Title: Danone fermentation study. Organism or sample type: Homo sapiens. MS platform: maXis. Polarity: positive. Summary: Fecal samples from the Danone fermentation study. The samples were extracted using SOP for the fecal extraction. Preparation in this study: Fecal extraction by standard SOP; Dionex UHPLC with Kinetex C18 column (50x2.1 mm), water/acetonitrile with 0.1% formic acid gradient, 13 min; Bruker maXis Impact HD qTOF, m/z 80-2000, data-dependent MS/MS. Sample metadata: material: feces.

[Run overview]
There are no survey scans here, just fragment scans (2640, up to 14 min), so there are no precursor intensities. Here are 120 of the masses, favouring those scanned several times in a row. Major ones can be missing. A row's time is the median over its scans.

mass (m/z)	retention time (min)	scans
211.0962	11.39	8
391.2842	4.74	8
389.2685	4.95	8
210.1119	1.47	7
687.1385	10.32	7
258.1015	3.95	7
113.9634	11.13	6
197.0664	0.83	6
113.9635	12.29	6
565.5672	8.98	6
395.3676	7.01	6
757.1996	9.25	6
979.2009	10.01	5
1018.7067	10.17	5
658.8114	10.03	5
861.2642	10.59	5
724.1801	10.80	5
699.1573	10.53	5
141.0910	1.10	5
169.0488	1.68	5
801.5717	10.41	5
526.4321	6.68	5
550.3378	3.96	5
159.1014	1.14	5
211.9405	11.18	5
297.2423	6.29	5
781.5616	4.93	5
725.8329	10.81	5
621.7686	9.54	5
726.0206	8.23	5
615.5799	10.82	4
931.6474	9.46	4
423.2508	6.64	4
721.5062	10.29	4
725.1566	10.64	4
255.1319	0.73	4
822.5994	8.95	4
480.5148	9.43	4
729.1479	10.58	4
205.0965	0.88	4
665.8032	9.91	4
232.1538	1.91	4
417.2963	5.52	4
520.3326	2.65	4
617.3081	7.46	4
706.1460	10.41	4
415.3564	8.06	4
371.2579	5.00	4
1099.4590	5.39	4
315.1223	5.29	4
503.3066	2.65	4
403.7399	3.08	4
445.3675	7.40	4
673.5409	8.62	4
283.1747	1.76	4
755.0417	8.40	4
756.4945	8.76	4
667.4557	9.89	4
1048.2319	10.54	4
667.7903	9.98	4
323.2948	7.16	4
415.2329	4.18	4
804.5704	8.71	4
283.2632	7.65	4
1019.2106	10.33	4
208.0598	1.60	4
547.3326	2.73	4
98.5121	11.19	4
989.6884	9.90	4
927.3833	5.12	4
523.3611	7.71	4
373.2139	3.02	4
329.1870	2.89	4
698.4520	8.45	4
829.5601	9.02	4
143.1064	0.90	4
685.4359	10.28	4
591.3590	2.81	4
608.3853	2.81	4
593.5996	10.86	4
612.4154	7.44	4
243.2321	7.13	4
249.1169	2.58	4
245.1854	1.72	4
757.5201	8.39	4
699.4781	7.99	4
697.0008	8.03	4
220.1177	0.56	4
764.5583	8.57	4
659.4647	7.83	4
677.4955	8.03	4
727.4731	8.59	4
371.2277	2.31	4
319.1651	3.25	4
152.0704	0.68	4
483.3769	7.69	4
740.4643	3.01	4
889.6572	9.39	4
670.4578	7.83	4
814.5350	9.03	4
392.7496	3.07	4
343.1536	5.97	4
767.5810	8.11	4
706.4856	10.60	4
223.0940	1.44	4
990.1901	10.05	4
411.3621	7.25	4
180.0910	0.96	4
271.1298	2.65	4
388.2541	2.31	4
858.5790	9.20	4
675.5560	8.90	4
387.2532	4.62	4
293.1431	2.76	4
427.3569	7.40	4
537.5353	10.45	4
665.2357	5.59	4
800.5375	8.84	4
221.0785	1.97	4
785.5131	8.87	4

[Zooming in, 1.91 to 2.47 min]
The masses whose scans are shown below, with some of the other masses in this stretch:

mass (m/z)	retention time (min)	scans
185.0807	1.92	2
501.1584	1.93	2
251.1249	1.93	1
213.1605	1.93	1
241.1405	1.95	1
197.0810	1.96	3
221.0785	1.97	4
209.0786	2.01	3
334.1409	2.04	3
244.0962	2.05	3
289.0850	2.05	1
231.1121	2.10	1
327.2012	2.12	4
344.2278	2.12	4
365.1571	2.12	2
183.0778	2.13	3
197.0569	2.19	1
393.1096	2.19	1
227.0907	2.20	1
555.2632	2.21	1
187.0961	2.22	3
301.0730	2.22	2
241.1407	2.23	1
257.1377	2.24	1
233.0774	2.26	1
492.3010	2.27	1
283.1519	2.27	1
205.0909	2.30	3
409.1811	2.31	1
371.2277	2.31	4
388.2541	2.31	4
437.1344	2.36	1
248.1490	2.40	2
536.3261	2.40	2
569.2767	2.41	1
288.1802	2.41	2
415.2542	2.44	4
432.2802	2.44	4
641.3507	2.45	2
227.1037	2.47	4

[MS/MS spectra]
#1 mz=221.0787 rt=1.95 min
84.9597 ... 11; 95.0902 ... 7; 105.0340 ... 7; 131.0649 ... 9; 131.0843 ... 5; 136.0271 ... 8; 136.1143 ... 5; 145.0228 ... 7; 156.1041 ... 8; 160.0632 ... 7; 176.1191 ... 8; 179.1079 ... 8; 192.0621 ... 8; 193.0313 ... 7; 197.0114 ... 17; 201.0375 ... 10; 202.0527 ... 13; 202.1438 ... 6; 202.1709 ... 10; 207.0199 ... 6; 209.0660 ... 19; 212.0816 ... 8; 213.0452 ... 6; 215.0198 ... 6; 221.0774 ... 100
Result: Ion formula probably C10H14NaO4+. This scan alone may not settle the call.

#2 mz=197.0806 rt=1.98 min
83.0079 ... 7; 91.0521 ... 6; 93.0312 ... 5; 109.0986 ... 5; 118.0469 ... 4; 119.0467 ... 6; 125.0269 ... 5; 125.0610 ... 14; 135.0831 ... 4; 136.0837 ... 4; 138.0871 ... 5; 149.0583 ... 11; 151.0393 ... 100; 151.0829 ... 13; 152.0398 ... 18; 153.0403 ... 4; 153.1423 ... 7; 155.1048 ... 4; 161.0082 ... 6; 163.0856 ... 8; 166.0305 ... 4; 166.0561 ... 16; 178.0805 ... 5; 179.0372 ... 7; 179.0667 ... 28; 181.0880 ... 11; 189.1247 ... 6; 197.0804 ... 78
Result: Likely formula C10H12O4 ([M+H]+, ion C10H13O4+).

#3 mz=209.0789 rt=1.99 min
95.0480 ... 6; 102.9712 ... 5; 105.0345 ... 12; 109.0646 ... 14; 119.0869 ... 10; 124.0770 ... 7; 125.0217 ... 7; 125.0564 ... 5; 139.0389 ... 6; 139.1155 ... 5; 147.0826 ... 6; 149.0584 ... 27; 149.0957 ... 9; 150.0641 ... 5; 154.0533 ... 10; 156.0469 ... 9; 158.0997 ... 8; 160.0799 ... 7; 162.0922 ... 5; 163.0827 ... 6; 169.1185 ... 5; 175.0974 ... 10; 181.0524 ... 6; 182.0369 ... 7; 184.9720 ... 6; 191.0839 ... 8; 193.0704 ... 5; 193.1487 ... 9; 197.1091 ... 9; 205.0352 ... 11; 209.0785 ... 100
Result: Ion formula probably C9H14NaO4+. This scan alone may not settle the call.

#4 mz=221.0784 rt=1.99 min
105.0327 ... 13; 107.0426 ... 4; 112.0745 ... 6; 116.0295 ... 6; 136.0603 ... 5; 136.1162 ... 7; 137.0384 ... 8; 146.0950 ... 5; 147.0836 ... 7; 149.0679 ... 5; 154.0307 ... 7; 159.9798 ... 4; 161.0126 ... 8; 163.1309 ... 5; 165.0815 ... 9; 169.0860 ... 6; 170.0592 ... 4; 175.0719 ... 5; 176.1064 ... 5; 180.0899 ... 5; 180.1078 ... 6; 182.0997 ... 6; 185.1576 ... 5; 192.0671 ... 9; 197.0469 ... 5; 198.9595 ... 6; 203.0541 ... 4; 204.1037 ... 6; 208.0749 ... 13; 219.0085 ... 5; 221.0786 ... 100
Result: Ion formula probably C10H14NaO4+. This scan alone may not settle the call.

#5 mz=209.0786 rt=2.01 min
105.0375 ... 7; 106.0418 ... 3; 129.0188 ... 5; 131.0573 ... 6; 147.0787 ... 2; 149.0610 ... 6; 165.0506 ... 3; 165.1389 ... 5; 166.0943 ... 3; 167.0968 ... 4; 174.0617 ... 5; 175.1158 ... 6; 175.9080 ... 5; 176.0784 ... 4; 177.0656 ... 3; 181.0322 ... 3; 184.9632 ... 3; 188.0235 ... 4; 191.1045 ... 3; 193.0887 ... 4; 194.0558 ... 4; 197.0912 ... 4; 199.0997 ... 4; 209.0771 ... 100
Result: Ion formula probably C9H14NaO4+. This scan alone may not settle the call.

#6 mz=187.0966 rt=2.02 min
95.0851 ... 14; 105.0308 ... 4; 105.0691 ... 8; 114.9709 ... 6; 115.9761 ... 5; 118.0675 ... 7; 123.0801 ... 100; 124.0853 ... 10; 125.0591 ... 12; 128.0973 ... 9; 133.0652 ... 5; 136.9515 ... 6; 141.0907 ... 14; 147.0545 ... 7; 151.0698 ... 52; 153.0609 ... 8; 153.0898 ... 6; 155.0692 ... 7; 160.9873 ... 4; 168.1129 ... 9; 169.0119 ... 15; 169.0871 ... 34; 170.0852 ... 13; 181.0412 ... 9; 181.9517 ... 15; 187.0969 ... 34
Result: Likely formula C9H14O4 ([M+H]+, ion C9H15O4+).
Peaks: 95.0851: C7H11+ (loss of C2H4O4); 105.0691: C8H9+; 123.0801: C8H11O+ (loss of CH2O2 + H2O); 125.0591: C7H9O2+ (loss of C2H6O2); 133.0652: C9H9O+ (loss of 3 H2O); 141.0907: C8H13O2+ (loss of CH2O2); 155.0692: C8H11O3+ (loss of CH4O); 187.0969: C9H15O4+ (precursor)

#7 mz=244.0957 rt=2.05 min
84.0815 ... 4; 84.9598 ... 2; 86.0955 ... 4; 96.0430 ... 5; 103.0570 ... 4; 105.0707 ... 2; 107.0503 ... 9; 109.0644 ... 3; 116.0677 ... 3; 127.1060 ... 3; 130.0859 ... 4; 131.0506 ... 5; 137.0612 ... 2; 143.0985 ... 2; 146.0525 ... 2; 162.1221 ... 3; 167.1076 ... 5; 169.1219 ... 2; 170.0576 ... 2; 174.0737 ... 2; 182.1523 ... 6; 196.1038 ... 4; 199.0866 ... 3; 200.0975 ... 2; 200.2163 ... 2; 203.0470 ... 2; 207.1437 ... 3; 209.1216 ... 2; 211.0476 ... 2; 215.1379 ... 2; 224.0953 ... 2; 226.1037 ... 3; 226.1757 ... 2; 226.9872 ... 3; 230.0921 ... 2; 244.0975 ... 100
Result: Ion formula probably C14H14NO3+. This scan alone may not settle the call.

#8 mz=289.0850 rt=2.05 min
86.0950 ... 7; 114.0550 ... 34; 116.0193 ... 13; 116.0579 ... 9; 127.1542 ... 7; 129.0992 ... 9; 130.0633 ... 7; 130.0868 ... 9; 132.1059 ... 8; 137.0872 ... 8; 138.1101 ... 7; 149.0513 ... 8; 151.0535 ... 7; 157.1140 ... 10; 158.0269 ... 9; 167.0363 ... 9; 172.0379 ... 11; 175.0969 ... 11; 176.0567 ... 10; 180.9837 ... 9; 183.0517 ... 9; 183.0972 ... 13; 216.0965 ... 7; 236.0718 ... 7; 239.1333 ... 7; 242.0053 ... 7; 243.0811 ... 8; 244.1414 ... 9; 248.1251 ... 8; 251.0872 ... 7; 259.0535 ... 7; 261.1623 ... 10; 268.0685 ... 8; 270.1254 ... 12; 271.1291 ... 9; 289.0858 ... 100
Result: Ion formula probably C11H17N2O5S+.

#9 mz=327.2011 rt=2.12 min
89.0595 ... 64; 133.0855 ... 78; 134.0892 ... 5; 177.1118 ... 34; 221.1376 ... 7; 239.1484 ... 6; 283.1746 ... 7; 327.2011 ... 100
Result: Ion formula C14H31O8+; adduct and structure open. Likely class: Organooxygen compounds.
Peaks: 89.0595: C4H9O2+; 133.0855: C6H13O3+ (loss of C8H18O5); 177.1118: C8H17O4+ (loss of C6H14O4); 221.1376: C10H21O5+ (loss of C4H10O3); 239.1484: C10H23O6+ (loss of C4H8O2); 283.1746: C12H27O7+ (loss of C2H4O); 327.2011: C14H31O8+ (precursor)

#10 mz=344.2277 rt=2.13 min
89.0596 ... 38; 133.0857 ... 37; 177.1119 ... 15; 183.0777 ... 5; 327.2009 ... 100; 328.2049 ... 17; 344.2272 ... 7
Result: Best structure, with high confidence: heptaethylene glycol, OCCOCCOCCOCCOCCOCCOCCO (C14H30O8, [M+NH4]+). Likely class: Organooxygen compounds.
Peaks: 89.0596: C4H9O2+ (piece *CCOCCO); 133.0857: C6H13O3+ (piece *CCOCCOCCO); 177.1119: C8H17O4+ (piece *CCOCCOCCOCCO); 327.2009: C14H31O8+ (loss of NH3); 344.2272: C14H34NO8+ (precursor)
Structure candidates for C14H30O8 [M+NH4]+, most likely first: 0.97 heptaethylene glycol, OCCOCCOCCOCCOCCOCCOCCO; 0.03 none of these

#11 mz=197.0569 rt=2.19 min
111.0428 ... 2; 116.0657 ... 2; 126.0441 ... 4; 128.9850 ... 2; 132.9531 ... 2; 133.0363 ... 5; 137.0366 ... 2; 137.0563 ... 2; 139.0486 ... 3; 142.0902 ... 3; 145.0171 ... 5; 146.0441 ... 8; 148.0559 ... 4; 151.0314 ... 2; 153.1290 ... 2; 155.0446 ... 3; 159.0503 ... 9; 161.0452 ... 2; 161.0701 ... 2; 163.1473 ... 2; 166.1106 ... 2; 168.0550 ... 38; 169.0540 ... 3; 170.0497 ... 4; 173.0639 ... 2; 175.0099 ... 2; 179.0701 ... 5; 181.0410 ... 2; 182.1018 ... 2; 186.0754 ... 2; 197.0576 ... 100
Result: Small ions: 168.0550 C10H6N3+, 155.0446 C6H7N2O3+.

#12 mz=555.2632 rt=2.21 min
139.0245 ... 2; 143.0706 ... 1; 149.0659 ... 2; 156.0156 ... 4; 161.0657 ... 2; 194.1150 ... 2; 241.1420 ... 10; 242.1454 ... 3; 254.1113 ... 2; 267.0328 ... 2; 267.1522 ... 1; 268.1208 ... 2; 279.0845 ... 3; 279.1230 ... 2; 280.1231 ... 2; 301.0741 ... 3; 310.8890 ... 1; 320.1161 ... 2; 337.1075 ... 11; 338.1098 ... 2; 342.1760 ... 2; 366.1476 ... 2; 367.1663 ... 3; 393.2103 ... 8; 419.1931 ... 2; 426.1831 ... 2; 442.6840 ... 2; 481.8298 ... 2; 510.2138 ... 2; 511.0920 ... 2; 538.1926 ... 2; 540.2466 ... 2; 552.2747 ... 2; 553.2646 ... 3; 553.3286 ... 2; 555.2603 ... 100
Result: Level 4: C27H32F2N8O3 | [M+H]+.
Peaks: 139.0245: C4H3N4O2+; 143.0706: C7H11O3+; 241.1420: C6H18FN6O3+; 267.0328: C10H5F2N4O3+; 267.1522: C11H21F2N2O3+; 279.0845: C18H11F2N+•; 279.1230: C16H15N4O+; 280.1231: C17H15FN3+; 320.1161: C14H15FN5O3+; 342.1760: C20H22F2N3+; 367.1663: C19H20FN6O+ (loss of C8H13FN2O2); 393.2103: C20H27F2N4O2+ (loss of C7H6N4O); 555.2603: C27H33F2N8O3+ (precursor)

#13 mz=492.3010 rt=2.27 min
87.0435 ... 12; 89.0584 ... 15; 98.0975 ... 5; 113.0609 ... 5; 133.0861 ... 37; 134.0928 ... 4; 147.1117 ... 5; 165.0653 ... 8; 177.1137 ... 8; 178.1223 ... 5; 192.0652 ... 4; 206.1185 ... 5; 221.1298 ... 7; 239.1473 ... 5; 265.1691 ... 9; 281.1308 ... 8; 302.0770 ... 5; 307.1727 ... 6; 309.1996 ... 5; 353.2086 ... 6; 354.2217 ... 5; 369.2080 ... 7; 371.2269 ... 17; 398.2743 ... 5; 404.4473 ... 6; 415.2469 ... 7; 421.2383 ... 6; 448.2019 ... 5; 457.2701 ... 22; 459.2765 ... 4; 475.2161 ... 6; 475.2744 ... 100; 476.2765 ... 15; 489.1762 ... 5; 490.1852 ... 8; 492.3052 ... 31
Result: Mass differences fit NH3 to 475.2744. Small ions: 133.0861 C6H13O3+, 87.0435 C4H7O2+. Often a marker: 133.0861 (polyethylene glycol unit); isomers are possible.

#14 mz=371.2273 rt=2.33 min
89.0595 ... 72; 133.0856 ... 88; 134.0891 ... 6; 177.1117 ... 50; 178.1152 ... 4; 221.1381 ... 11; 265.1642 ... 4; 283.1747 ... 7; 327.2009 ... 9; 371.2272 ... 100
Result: Ion formula C16H35O9+; adduct and structure open. Likely class: Organooxygen compounds.
Peaks: 89.0595: C4H9O2+; 133.0856: C6H13O3+; 177.1117: C8H17O4+ (loss of C8H18O5); 221.1381: C10H21O5+ (loss of C6H14O4); 265.1642: C12H25O6+ (loss of C4H10O3); 283.1747: C12H27O7+ (loss of C4H8O2); 327.2009: C14H31O8+ (loss of C2H4O); 371.2272: C16H35O9+ (precursor)

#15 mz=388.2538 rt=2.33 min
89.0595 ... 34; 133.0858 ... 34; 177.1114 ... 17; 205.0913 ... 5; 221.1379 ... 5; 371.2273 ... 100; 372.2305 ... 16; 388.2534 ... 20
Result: Best structure, with high confidence: Octaethylene glycol, OCCOCCOCCOCCOCCOCCOCCOCCO (C16H34O9, [M+NH4]+). Likely class: Organooxygen compounds.
Peaks: 89.0595: C4H9O2+ (piece *CCOCCO); 133.0858: C6H13O3+ (piece *CCOCCOCCO); 177.1114: C8H17O4+ (piece *CCOCCOCCOCCO); 371.2273: C16H35O9+ (loss of NH3); 388.2534: C16H38NO9+ (precursor)
Structure candidates for C16H34O9 [M+NH4]+, most likely first: 0.91 Octaethylene glycol, OCCOCCOCCOCCOCCOCCOCCOCCO; 0.09 none of these

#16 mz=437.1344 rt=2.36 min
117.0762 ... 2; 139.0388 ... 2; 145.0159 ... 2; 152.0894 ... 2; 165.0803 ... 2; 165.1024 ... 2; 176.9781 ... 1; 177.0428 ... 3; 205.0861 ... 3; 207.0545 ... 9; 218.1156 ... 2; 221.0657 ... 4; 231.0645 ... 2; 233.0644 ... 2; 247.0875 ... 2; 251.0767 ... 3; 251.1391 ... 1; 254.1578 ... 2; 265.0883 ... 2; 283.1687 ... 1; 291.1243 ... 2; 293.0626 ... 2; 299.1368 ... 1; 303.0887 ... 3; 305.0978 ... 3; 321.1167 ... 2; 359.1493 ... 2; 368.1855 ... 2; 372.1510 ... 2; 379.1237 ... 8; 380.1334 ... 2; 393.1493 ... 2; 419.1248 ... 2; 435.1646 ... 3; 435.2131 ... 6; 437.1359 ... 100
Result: Mass differences fit H2O to 419.1248. Small ions: 165.1024 C9H13N2O+, 139.0388 C7H7O3+.

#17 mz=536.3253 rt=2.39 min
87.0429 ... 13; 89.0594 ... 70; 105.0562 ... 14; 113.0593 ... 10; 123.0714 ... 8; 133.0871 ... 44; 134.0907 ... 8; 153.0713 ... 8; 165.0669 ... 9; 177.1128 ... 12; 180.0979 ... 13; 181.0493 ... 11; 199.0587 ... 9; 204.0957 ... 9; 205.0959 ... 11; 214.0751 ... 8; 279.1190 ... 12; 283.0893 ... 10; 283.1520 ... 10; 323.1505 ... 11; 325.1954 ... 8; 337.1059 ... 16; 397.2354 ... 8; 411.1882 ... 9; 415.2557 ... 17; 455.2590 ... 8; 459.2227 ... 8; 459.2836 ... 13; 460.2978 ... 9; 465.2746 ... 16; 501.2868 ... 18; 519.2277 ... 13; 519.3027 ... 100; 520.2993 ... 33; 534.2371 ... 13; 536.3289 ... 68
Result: Mass differences fit H2O + NH3 to 501.2868. Small ions: 89.0594 C4H9O2+. Often a marker: 89.0594 (polyethylene glycol unit); isomers are possible.

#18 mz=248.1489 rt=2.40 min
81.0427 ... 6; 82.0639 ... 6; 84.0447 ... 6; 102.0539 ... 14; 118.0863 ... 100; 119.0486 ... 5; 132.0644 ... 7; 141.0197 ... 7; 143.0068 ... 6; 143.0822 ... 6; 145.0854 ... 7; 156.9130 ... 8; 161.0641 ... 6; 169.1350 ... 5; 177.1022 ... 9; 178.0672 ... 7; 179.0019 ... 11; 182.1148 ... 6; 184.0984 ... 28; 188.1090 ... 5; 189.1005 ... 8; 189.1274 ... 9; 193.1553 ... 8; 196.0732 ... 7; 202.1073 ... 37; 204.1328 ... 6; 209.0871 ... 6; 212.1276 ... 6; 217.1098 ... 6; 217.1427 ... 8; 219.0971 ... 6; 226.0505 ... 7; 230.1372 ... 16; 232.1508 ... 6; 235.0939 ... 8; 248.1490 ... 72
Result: Likely formula C11H21NO5 ([M+H]+, ion C11H22NO5+).
Peaks: 84.0447: C4H6NO+ (loss of C7H16O4); 102.0539: C4H8NO2+ (loss of C7H14O3); 118.0863: C5H12NO2+ (loss of C6H10O3); 119.0486: C8H7O+; 132.0644: C5H10NO3+ (loss of C6H12O2); 145.0854: C7H13O3+ (loss of C4H9NO2); 202.1073: C9H16NO4+ (loss of C2H6O); 212.1276: C11H18NO3+ (loss of 2 H2O); 248.1490: C11H22NO5+ (precursor)
Structure candidates for C11H21NO5 [M+H]+, most likely first: 0.14 ethyl 3,4,4-trimethoxypiperidine-1-carboxylate, CCOC(=O)N1CCC(OC)(OC)C(OC)C1; 0.06 CCOC(=O)CCNC(=O)C(O)C(C)(C)CO; 0.80 none of these

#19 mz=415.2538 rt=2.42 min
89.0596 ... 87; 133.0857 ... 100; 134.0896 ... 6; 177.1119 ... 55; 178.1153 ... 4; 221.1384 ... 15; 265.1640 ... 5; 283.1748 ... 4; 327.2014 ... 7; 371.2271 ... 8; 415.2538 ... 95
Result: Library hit: Nonaethylene glycol; C18H38O10; [M+H]+; OCCOCCOCCOCCOCCOCCOCCOCCOCCO. Belongs to Organic oxygen compounds / Organooxygen compounds.
Peaks: 89.0596: C4H9O2+ (piece *CCOCCO); 133.0857: C6H13O3+ (piece *CCOCCOCCO); 177.1119: C8H17O4+ (piece *CCOCCOCCOCCO); 221.1384: C10H21O5+ (piece *CCOCCOCCOCCOCCO); 265.1640: C12H25O6+ (piece *CCOCCOCCOCCOCCOCCO); 283.1748: C12H27O7+ (piece *OCCOCCOCCOCCOCCOCCO); 327.2014: C14H31O8+ (piece *OCCOCCOCCOCCOCCOCCOCCO); 371.2271: C16H35O9+ (loss of C2H4O); 415.2538: C18H39O10+ (precursor)

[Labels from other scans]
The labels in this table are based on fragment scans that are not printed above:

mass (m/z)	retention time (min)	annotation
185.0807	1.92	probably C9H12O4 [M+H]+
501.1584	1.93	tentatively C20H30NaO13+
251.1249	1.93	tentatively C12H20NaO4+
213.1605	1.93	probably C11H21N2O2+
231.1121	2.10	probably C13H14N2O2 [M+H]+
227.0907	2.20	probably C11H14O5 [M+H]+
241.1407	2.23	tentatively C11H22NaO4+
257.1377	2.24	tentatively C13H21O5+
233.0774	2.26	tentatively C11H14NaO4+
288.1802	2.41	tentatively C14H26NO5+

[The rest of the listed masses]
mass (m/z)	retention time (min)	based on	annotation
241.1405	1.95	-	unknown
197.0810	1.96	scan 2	probably C10H12O4 [M+H]+
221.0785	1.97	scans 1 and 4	tentatively C10H14NaO4+
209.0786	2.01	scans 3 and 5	tentatively C9H14NaO4+
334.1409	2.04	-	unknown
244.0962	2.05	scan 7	tentatively C14H14NO3+
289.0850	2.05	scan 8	tentatively C11H17N2O5S+
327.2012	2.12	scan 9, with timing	probably [M+H]+ of the molecule that gives 344.2278 (heptaethylene glycol), usually a lab contaminant
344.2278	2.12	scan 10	heptaethylene glycol, C14H30O8 [M+NH4]+, usually a lab contaminant
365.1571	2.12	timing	probably [M+K]+ of the molecule that gives 344.2278 (heptaethylene glycol), usually a lab contaminant
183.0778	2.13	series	probably a PEG-type polymer or detergent, one of a series 44.026 Da apart in neutral mass
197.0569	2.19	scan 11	unknown
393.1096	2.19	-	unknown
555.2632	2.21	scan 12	probably C27H32F2N8O3 [M+H]+
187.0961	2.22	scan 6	probably C9H14O4 [M+H]+
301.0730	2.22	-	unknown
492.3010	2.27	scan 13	unknown
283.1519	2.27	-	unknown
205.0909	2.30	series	probably a PEG-type polymer or detergent, one of a series 44.026 Da apart in neutral mass
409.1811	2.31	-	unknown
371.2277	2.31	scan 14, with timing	probably [M+H]+ of the molecule that gives 388.2541 (Octaethylene glycol), usually a lab contaminant
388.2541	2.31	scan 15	Octaethylene glycol, C16H34O9 [M+NH4]+, usually a lab contaminant
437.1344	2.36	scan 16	unknown
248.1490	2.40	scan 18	probably C11H21NO5 [M+H]+
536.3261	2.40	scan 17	unknown
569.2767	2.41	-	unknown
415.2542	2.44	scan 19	putatively Nonaethylene glycol, C18H38O10 [M+H]+, usually a lab contaminant
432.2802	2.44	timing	probably [M+NH4]+ of the molecule that gives 415.2542 (putatively Nonaethylene glycol), usually a lab contaminant
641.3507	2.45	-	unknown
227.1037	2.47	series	probably a PEG-type polymer or detergent, one of a series 44.026 Da apart in neutral mass

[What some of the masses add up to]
- At 2.12 min, 3 masses probably come from one molecule, heptaethylene glycol (C14H30O8), usually a lab contaminant: 344.2278 [M+NH4]+, 327.2012 [M+H]+ and 365.1571 [M+K]+.
- At 2.31 min, 2 masses probably come from one molecule, Octaethylene glycol (C16H34O9), usually a lab contaminant: 388.2541 [M+NH4]+ and 371.2277 [M+H]+.
- At 2.44 min, 2 masses probably come from one molecule, putatively Nonaethylene glycol (C18H38O10), usually a lab contaminant: 415.2542 [M+H]+ and 432.2802 [M+NH4]+.